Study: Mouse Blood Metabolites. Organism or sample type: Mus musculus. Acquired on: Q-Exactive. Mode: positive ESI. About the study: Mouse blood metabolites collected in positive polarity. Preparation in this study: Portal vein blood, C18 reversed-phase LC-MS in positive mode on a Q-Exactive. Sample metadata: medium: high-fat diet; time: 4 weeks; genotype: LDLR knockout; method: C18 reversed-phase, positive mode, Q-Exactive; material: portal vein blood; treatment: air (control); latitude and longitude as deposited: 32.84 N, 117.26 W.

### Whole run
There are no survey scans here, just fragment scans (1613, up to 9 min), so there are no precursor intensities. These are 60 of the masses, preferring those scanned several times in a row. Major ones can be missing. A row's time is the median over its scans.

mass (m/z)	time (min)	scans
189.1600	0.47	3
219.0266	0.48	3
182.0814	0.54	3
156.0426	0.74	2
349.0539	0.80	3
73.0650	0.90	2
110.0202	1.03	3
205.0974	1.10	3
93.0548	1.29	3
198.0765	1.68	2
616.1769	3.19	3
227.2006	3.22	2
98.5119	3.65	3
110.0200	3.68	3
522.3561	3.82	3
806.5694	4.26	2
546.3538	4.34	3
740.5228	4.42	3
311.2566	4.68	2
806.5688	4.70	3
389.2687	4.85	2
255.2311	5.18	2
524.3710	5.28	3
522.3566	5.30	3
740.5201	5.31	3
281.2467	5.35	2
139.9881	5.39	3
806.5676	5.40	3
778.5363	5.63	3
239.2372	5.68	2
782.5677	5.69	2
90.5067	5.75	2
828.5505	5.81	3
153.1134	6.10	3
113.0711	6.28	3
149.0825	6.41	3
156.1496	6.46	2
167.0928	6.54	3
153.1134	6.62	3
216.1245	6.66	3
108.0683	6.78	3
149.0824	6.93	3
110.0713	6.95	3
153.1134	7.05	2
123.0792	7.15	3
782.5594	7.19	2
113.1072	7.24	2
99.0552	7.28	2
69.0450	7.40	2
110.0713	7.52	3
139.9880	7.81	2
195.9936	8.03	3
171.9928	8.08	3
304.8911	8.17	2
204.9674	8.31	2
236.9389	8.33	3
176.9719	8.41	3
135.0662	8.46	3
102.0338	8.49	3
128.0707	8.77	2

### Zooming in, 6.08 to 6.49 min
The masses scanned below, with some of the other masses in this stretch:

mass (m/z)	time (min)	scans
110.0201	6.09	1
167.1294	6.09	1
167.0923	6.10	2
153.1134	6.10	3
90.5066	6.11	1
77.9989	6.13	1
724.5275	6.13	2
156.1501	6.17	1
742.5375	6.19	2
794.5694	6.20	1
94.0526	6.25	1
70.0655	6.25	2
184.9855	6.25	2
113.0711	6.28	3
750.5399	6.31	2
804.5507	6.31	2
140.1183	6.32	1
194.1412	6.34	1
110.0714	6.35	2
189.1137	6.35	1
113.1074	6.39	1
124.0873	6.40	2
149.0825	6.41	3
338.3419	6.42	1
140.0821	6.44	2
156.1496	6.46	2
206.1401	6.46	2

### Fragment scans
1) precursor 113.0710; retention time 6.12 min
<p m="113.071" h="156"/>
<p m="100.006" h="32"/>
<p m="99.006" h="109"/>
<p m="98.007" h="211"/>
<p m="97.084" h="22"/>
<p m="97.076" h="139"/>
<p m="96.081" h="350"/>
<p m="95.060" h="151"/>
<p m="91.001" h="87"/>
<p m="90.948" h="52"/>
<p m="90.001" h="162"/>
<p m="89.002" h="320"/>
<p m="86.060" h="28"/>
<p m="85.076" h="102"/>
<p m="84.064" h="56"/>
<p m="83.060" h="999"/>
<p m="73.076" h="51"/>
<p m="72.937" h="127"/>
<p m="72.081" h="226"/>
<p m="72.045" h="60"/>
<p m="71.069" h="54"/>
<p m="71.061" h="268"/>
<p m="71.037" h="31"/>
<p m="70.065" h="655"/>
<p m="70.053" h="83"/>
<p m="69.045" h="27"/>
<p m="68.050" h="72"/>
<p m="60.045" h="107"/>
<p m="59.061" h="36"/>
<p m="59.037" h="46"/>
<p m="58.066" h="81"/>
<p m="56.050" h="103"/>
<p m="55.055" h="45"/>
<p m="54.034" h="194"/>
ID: Ion C5H9N2O+, likely [M+H]+ of C5H8N2O; structure open. Confidence 0.77.
Peak assignments: 54.034 = C3H4N+ (C2H5NO lost) | 55.055 = C4H7+ (CH2N2O lost) | 56.050 = C3H6N+ (C2H3NO lost) | 58.066 = C3H8N+ (C2HNO lost) | 60.045 = C2H6NO+ (C3H3N lost) | 68.050 = C4H6N+ (CH3NO lost) | 70.065 = C4H8N+ (HNCO lost) | 71.061 = C3H7N2+ (C2H2O lost) | 72.045 = C3H6NO+ (C2H3N lost) | 83.060 = C4H7N2+ (CH2O lost) | 85.076 = C4H9N2+ (CO lost) | 95.060 = C5H7N2+ (H2O lost) | 113.071 = C5H9N2O+ precursor

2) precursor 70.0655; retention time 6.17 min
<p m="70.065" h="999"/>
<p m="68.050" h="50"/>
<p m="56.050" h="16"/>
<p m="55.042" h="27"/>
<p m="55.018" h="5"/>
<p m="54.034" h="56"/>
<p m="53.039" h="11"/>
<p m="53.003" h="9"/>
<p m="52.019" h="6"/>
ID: Ion C4H8N+, likely [M+H]+ of C4H7N; structure open. Confidence 0.99.
Possible structures for C4H7N [M+H]+ (probability): 1-Pyrroline, C1=NCCC1 0.15 | 2-methylcyclopropan-1-imine, CC1CC1=N 0.04 | something else 0.81
Peak assignments: 53.039 = C4H5+ (NH3 lost) | 54.034 = C3H4N+ (CH4 lost) | 56.050 = C3H6N+ (CH2 lost) | 70.065 = C4H8N+ precursor

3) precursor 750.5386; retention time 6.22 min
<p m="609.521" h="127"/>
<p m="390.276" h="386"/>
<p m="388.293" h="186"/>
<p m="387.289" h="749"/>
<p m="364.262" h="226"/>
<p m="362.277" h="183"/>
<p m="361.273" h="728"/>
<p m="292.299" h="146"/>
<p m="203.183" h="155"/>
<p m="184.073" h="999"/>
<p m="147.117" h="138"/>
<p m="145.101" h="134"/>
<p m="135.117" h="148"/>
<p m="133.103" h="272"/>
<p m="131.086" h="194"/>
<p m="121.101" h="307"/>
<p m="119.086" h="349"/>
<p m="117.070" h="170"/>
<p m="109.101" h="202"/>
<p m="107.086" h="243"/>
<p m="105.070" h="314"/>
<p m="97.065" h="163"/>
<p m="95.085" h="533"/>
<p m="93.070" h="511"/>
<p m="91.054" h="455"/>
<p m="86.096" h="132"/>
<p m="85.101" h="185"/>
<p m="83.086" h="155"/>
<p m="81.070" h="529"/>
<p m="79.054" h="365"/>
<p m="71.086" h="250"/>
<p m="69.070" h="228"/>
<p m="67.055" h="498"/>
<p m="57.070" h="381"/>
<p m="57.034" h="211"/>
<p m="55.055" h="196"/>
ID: Ion formula probably C43H77NO7P+. Confidence 0.61.
Peak assignments: 55.055 = C4H7+ | 57.034 = C3H5O+ | 57.070 = C4H9+ | 67.055 = C5H7+ | 69.070 = C5H9+ | 71.086 = C5H11+ | 79.054 = C6H7+ | 81.070 = C6H9+ | 83.086 = C6H11+ | 85.101 = C6H13+ | 86.096 = C5H12N+ | 91.054 = C7H7+ | 93.070 = C7H9+ | 95.085 = C7H11+ | 97.065 = C6H9O+ | 105.070 = C8H9+ | 107.086 = C8H11+ | 109.101 = C8H13+ | 117.070 = C9H9+ | 119.086 = C9H11+ | 121.101 = C9H13+ | 131.086 = C10H11+ | 135.117 = C10H15+ | 145.101 = C11H13+ | 147.117 = C11H15+ | 184.073 = C5H15NO4P+ | 292.299 = C20H38N+ | 361.273 = C23H37O3+ | 387.289 = C25H39O3+ | 390.276 = C20H41NO4P+

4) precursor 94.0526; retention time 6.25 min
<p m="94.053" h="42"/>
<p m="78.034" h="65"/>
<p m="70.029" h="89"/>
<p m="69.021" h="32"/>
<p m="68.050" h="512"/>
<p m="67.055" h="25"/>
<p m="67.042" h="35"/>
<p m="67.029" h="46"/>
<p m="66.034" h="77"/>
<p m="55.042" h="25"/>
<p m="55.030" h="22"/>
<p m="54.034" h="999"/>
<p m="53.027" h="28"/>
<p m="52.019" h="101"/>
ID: Low-mass fragments fit 78.034 C5H4N+, 66.034 C4H4N+, 54.034 C3H4N+, 52.019 C3H2N+.

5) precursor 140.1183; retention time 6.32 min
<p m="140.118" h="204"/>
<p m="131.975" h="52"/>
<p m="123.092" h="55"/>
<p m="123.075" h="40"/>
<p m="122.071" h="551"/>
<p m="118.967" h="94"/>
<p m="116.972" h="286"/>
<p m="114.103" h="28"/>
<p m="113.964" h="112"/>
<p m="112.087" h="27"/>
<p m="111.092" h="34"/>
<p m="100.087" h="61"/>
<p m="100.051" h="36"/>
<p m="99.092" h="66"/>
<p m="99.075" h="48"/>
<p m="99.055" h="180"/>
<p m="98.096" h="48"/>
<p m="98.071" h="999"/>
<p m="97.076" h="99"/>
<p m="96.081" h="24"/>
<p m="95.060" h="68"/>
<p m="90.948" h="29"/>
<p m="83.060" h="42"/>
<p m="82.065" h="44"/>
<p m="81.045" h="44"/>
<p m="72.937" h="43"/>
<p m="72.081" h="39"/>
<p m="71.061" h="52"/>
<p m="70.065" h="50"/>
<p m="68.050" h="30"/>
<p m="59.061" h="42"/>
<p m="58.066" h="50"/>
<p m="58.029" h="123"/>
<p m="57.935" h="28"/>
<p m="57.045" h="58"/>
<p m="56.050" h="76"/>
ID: Ion C7H14N3+, likely [M+H]+ of C7H13N3; structure open.

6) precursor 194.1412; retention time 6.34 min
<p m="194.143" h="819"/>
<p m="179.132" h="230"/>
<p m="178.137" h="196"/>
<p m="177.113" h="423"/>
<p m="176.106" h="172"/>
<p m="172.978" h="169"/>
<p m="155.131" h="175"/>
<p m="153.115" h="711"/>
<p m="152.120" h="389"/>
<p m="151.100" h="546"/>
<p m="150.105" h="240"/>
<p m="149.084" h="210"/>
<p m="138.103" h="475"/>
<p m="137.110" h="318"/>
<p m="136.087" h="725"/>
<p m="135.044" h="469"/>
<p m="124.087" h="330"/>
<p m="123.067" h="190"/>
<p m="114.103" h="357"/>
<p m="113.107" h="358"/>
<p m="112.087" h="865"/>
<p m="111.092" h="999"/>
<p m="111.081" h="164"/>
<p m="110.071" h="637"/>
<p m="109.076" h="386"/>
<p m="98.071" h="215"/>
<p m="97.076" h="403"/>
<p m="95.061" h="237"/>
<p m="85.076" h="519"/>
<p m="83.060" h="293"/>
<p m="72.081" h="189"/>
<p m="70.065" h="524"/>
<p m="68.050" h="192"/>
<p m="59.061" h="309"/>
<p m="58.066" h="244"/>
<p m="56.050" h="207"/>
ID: Mass differences fit C2H7N to 149.084. Low-mass fragments fit 113.107 C6H13N2+, 111.092 C6H11N2+, 109.076 C6H9N2+, 97.076 C5H9N2+, 95.061 C5H7N2+, 85.076 C4H9N2+, 83.060 C4H7N2+, 72.081 C4H10N+, 59.061 C2H7N2+, 58.066 C3H8N+.

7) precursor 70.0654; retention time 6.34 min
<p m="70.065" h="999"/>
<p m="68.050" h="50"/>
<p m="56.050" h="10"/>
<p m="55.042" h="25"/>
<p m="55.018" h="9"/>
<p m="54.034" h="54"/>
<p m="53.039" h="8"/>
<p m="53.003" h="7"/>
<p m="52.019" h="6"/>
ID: Ion C4H8N+, likely [M+H]+ of C4H7N; structure open. Confidence 0.99.
Possible structures for C4H7N [M+H]+ (probability): 1-Pyrroline, C1=NCCC1 0.15 | 2-methylcyclopropan-1-imine, CC1CC1=N 0.04 | something else 0.81
Peak assignments: 53.039 = C4H5+ (NH3 lost) | 54.034 = C3H4N+ (CH4 lost) | 56.050 = C3H6N+ (CH2 lost) | 70.065 = C4H8N+ precursor

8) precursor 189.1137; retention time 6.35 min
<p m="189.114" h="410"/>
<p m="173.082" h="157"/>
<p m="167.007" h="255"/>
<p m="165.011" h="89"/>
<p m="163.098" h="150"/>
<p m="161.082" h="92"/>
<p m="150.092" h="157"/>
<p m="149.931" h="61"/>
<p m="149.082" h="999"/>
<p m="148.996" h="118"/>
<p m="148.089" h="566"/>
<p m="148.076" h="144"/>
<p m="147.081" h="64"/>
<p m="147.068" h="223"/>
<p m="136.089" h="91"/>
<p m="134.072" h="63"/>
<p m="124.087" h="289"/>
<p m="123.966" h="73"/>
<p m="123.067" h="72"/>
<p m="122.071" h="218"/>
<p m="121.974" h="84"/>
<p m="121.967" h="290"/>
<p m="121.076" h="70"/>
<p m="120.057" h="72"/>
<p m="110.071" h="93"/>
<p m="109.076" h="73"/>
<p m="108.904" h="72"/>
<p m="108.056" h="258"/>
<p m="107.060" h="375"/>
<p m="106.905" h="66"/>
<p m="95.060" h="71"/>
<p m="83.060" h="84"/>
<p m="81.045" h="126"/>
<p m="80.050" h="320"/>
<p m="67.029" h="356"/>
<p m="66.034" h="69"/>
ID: Ion formula probably C10H13N4+. Confidence 0.69.
Peak assignments: 66.034 = C4H4N+ | 67.029 = C3H3N2+ | 80.050 = C5H6N+ | 81.045 = C4H5N2+ | 83.060 = C4H7N2+ | 95.060 = C5H7N2+ (C5H6N2 lost) | 107.060 = C6H7N2+ (C4H6N2 lost) | 108.056 = C5H6N3+ (C5H7N lost) | 109.076 = C6H9N2+ (C4H4N2 lost) | 110.071 = C5H8N3+ (C5H5N lost) | 121.076 = C7H9N2+ (C3H4N2 lost) | 122.071 = C6H8N3+ (C4H5N lost) | 123.067 = C5H7N4+ (C5H6 lost) | 124.087 = C6H10N3+ (C4H3N lost) | 134.072 = C7H8N3+ (C3H5N lost) | 149.082 = C7H9N4+ (C3H4 lost) | 161.082 = C8H9N4+ (C2H4 lost) | 163.098 = C8H11N4+ (C2H2 lost) | 173.082 = C9H9N4+ (CH4 lost) | 189.114 = C10H13N4+ precursor

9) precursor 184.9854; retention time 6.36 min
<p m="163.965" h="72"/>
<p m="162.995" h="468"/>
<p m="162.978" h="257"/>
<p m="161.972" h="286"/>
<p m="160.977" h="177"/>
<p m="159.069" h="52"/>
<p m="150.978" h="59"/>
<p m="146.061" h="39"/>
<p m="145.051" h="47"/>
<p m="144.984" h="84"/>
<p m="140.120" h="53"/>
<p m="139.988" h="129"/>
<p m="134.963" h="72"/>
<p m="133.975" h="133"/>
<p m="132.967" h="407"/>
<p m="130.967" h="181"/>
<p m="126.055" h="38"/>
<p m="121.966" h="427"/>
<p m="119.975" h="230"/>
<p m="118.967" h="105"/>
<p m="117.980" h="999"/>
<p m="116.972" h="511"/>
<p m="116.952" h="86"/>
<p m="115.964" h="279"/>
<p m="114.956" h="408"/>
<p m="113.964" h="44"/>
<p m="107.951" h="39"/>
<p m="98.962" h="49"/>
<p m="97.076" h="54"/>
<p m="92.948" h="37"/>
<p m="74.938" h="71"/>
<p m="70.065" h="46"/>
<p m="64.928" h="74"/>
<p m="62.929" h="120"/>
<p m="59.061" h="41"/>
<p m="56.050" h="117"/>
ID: Likely inorganic or metal-containing ion. Confidence 0.80.

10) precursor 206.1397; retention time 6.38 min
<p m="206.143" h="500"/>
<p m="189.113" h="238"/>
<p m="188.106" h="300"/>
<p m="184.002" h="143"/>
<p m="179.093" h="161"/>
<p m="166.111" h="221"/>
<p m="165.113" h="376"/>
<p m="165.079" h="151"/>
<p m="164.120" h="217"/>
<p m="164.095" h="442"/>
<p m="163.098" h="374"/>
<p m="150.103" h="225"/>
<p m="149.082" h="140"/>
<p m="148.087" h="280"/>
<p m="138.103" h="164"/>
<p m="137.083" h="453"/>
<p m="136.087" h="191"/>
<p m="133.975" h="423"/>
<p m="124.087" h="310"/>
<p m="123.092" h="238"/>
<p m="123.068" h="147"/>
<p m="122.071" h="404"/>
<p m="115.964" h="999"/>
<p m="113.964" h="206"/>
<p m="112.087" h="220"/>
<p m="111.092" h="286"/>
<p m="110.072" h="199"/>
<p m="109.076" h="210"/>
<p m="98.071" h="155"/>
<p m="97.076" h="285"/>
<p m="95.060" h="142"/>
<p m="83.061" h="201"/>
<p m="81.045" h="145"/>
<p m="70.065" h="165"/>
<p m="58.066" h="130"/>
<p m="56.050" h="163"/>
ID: Mass differences fit NH3 to 189.113. Low-mass fragments fit 123.092 C7H11N2+, 111.092 C6H11N2+, 109.076 C6H9N2+, 97.076 C5H9N2+, 95.060 C5H7N2+, 83.061 C4H7N2+, 81.045 C4H5N2+, 70.065 C4H8N+, 58.066 C3H8N+, 56.050 C3H6N+.

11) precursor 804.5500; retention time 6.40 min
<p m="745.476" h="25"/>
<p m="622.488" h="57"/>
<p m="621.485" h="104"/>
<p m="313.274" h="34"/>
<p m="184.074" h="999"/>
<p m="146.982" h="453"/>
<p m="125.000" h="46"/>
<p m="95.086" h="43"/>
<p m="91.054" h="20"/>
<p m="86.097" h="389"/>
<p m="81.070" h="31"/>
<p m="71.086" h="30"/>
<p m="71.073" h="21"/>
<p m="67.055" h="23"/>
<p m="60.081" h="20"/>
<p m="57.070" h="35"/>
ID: Ion formula probably C44H80NNaO8P+. Confidence 0.88. Class: Glycerophospholipids.
Peak assignments: 86.097 = C5H12N+ | 95.086 = C7H11+ | 146.982 = C2H5NaO4P+

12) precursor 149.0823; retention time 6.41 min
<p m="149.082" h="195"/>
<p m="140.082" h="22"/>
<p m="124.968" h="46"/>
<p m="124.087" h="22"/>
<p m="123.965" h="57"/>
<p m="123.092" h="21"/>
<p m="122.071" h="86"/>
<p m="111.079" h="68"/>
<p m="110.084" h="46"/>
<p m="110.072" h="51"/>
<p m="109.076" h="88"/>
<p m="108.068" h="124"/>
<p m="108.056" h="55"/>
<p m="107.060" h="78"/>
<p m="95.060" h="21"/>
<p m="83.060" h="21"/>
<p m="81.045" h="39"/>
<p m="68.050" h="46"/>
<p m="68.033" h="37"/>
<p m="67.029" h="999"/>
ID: Ion C7H9N4+, likely [M+H]+ of C7H8N4; structure open. Confidence 0.79.
Possible structures for C7H8N4 [M+H]+ (probability): (2,6-dimethylpyrimidin-4-yl)cyanamide, Cc1cc(NC#N)nc(C)n1 0.40 | (4,6-Dimethylpyrimidin-2-yl)cyanamide, Cc1cc(C)nc(NC#N)n1 0.14 | 5,7-dimethyl-[1,2,4]triazolo[1,5-a]pyrimidine, Cc1cc(C)n2ncnc2n1 0.10 | something else 0.36
Peak assignments: 67.029 = C3H3N2+ (C4H6N2 lost) | 68.050 = C4H6N+ (C3H3N3 lost) | 107.060 = C6H7N2+ (CH2N2 lost) | 108.056 = C5H6N3+ (C2H3N lost) | 108.068 = C6H8N2+• | 109.076 = C6H9N2+ (CN2 lost) | 110.072 = C5H8N3+ (C2HN lost) | 122.071 = C6H8N3+ (HCN lost) | 149.082 = C7H9N4+ precursor

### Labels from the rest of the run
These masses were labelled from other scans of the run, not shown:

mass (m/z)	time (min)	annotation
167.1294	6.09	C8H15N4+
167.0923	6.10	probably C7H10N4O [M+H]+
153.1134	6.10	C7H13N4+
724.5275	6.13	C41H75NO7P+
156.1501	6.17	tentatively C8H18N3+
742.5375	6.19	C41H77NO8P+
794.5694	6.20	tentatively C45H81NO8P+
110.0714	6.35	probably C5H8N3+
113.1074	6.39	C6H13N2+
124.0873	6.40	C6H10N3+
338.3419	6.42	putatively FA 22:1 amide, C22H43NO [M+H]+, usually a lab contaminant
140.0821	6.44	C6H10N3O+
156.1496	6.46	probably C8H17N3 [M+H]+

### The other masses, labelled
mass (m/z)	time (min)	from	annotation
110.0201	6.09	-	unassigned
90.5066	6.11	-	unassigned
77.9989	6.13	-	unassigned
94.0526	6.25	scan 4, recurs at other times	unassigned (perhaps background, or a peak's tail)
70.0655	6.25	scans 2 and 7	probably C4H7N [M+H]+
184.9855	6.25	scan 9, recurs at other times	probably an inorganic or metal-containing ion (perhaps background, or a peak's tail)
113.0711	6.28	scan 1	probably C5H8N2O [M+H]+
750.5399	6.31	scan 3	tentatively C43H77NO7P+
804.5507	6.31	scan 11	tentatively C44H80NNaO8P+
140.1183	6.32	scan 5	probably C7H13N3 [M+H]+
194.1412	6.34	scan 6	unassigned
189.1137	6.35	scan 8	tentatively C10H13N4+
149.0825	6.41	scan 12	probably C7H8N4 [M+H]+
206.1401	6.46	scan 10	unassigned